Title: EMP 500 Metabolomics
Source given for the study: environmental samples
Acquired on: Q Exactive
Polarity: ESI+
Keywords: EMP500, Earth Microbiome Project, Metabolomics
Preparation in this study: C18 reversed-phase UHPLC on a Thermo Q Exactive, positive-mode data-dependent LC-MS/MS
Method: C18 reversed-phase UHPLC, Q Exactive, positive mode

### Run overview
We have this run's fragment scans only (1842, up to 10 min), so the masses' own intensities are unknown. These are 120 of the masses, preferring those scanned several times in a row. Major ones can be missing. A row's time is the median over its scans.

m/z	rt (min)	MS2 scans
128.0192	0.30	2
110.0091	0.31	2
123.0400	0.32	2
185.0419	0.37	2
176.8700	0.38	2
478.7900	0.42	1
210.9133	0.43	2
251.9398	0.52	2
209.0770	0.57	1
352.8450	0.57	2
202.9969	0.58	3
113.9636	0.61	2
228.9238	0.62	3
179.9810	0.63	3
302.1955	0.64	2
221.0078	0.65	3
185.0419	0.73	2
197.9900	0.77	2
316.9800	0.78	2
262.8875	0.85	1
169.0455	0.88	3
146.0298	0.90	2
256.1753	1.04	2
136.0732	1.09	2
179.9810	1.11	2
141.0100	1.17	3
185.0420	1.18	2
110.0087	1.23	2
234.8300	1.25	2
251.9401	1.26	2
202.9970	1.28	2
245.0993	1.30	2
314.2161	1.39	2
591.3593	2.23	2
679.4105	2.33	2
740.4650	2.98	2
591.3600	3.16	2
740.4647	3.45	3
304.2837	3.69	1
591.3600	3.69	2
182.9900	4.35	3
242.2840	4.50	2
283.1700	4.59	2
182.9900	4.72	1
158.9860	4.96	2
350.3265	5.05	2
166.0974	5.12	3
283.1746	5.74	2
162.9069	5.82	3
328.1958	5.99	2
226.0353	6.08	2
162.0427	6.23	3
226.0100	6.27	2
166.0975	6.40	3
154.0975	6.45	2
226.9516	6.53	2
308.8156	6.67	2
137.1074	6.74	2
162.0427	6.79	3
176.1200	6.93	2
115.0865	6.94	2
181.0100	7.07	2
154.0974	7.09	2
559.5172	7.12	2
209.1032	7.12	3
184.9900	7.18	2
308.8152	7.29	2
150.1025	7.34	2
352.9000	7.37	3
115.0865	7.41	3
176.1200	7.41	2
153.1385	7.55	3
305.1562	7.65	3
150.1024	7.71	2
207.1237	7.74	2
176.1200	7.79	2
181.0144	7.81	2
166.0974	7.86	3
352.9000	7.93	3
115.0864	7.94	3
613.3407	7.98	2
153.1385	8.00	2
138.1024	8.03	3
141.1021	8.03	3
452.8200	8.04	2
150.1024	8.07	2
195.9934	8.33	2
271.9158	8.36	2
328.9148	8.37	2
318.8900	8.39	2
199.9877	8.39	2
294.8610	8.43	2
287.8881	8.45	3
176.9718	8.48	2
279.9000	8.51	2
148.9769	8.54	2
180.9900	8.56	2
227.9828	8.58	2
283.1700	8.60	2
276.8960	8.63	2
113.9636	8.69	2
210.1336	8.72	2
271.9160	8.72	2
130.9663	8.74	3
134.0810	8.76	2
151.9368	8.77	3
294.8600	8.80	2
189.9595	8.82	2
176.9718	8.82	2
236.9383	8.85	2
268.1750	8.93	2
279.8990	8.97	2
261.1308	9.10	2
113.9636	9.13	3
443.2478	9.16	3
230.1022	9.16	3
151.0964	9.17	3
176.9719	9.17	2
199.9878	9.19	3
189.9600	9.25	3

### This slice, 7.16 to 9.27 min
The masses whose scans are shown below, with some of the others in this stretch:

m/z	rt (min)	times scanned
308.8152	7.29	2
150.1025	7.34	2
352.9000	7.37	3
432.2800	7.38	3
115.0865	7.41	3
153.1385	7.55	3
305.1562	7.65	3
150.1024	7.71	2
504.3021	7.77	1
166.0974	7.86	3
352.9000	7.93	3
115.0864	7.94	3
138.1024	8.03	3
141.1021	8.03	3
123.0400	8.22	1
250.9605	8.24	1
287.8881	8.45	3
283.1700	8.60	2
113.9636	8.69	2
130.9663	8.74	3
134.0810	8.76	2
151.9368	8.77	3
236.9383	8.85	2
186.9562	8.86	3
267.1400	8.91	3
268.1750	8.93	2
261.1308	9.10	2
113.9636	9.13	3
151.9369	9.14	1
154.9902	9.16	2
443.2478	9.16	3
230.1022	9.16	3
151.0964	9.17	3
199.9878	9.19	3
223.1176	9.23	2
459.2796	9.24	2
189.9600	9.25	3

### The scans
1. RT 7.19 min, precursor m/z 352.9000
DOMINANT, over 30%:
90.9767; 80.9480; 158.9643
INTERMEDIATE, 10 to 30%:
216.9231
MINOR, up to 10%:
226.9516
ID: Reads as inorganic or metal-containing ion. (p = 0.80)

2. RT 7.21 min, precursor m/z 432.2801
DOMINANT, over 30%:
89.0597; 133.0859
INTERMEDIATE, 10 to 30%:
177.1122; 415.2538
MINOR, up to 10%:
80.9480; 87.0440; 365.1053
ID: [M+NH4]+ of C18H38O10, probably Nonaethylene glycol, OCCOCCOCCOCCOCCOCCOCCOCCOCCO. (p = 0.88). Class: Organooxygen compounds.
Peak formulas, by exact mass: m/z 87.0440 C4H7O2+; m/z 89.0597 C4H9O2+; m/z 177.1122 C8H17O4+; m/z 415.2538 C18H39O10+
Chance of each structure for C18H38O10 [M+NH4]+: Nonaethylene glycol, OCCOCCOCCOCCOCCOCCOCCOCCOCCO 0.88; none of these 0.12

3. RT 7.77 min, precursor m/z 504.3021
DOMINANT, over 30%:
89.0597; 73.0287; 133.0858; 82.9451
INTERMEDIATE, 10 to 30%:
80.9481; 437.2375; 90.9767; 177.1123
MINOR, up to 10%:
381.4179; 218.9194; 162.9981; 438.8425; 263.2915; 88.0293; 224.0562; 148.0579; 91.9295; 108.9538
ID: Small ions: 89.0597 C4H9O2+, 73.0287 C3H5O2+. Ranked ion formulas (unconfirmed): C21H46NO12+ 0.25. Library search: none.

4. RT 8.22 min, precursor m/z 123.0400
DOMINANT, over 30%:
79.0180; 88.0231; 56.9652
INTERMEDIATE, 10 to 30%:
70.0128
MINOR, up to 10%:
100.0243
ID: Reads as magnesium adduct ion (MgC4H7N2O+). This scan alone may not settle the call. (p = 0.56)

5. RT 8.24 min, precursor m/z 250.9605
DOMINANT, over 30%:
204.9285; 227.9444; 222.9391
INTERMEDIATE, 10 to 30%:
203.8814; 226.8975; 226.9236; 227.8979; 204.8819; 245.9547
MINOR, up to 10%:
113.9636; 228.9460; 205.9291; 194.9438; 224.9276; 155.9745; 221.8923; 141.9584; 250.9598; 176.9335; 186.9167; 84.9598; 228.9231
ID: Reads as inorganic or metal-containing ion. (p = 0.80)

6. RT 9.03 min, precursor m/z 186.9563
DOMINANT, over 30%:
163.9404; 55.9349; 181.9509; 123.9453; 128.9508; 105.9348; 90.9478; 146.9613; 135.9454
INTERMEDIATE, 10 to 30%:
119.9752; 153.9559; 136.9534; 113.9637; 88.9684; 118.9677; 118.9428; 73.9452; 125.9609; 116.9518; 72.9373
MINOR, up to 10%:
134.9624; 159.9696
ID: Reads as inorganic or metal-containing ion. (p = 0.80)

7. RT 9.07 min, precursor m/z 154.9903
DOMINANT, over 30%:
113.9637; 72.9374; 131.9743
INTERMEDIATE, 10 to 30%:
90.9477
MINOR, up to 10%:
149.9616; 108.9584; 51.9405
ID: Reads as inorganic or metal-containing ion. (p = 0.80)

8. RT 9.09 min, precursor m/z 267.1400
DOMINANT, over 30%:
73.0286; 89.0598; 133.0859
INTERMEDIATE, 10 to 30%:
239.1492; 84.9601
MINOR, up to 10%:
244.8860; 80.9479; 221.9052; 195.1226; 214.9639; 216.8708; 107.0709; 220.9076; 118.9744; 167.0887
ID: Small ions: 89.0598 C4H9O2+, 73.0286 C3H5O2+. Formula: undetermined. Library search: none.

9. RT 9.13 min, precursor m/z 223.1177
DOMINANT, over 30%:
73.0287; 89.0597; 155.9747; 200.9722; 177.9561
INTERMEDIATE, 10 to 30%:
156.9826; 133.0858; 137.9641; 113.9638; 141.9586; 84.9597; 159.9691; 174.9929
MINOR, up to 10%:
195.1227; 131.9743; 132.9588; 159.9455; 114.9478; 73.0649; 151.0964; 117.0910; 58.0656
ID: [M+H]+ of C9H18O6; a weak lead is 2-[2-[2-(2-hydroxyethoxy)ethoxy]ethoxy]ethyl formate, O=COCCOCCOCCOCCO or something close to it. Some main peaks are unassigned, so the spectrum may be mixed.

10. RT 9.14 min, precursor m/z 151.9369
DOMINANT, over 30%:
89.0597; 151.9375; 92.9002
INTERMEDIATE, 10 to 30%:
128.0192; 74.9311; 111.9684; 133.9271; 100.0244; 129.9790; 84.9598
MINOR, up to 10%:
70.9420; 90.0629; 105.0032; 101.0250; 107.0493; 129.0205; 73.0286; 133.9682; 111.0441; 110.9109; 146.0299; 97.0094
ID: Reads as inorganic or metal-containing ion. This scan alone may not settle the call. (p = 0.78)

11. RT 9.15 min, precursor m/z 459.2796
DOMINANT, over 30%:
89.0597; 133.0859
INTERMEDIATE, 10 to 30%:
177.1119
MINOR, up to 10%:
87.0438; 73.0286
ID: Likely decaethylene glycol, OCCOCCOCCOCCOCCOCCOCCOCCOCCOCCO or a close isomer (C20H42O11, [M+H]+). (p = 0.88). Class: Organooxygen compounds.
Peak formulas, by exact mass: m/z 73.0286 C3H5O2+; m/z 87.0438 C4H7O2+; m/z 89.0597 C4H9O2+; m/z 177.1119 C8H17O4+
Chance of each structure for C20H42O11 [M+H]+: decaethylene glycol, OCCOCCOCCOCCOCCOCCOCCOCCOCCOCCO 0.46; none of these 0.54

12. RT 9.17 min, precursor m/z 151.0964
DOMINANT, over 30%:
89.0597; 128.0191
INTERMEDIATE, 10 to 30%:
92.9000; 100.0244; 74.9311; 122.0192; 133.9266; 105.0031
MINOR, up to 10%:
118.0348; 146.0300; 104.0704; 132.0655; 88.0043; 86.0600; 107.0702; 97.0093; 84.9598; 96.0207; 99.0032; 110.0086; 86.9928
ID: [M+H]+ of C6H14O4; a weak lead is Triethylene glycol, OCCOCCOCCO or something close to it. Some main peaks are unassigned, so the spectrum may be mixed.

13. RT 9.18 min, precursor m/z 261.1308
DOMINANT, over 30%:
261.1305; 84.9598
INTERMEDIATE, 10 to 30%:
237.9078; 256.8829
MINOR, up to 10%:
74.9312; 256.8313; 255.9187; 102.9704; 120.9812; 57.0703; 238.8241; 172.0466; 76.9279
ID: Reads as inorganic or metal-containing ion. (p = 0.80)

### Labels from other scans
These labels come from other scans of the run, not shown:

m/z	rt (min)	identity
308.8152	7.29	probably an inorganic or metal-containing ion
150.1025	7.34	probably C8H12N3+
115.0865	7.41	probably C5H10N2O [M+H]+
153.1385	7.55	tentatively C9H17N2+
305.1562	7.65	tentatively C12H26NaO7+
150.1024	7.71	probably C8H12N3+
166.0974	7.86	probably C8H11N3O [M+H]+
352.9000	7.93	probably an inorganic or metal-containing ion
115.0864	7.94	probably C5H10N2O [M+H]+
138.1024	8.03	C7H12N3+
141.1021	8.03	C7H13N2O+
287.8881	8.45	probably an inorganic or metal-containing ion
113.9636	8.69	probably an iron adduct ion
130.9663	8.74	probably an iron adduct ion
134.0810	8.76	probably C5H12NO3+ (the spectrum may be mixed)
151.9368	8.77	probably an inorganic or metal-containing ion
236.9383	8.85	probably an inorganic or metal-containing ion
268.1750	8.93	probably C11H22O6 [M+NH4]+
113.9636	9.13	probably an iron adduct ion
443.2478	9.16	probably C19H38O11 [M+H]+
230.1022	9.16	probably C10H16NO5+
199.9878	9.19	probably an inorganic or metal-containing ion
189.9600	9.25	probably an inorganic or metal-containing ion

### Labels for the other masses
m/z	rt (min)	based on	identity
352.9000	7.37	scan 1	probably an inorganic or metal-containing ion
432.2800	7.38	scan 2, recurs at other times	likely Nonaethylene glycol, C18H38O10 [M+NH4]+, usually a lab contaminant (perhaps background, or a peak's tail)
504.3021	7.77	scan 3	no label
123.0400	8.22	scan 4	probably a magnesium adduct ion
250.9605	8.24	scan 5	probably an inorganic or metal-containing ion
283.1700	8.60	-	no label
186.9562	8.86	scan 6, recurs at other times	probably an inorganic or metal-containing ion (perhaps background, or a peak's tail)
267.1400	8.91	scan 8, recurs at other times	no label (perhaps background, or a peak's tail)
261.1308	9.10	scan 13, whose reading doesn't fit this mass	no label
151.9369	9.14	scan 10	probably an inorganic or metal-containing ion
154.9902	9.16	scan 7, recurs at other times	probably an inorganic or metal-containing ion (perhaps background, or a peak's tail)
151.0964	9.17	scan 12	tentatively Triethylene glycol or an isomer, C6H14O4 [M+H]+ (the spectrum may be mixed), usually a lab contaminant
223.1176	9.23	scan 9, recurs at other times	tentatively 2-[2-[2-(2-hydroxyethoxy)ethoxy]ethoxy]ethyl formate or an isomer, C9H18O6 [M+H]+ (the spectrum may be mixed), usually a lab contaminant (perhaps background, or a peak's tail)
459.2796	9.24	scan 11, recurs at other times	likely decaethylene glycol or an isomer, C20H42O11 [M+H]+, usually a lab contaminant (perhaps background, or a peak's tail)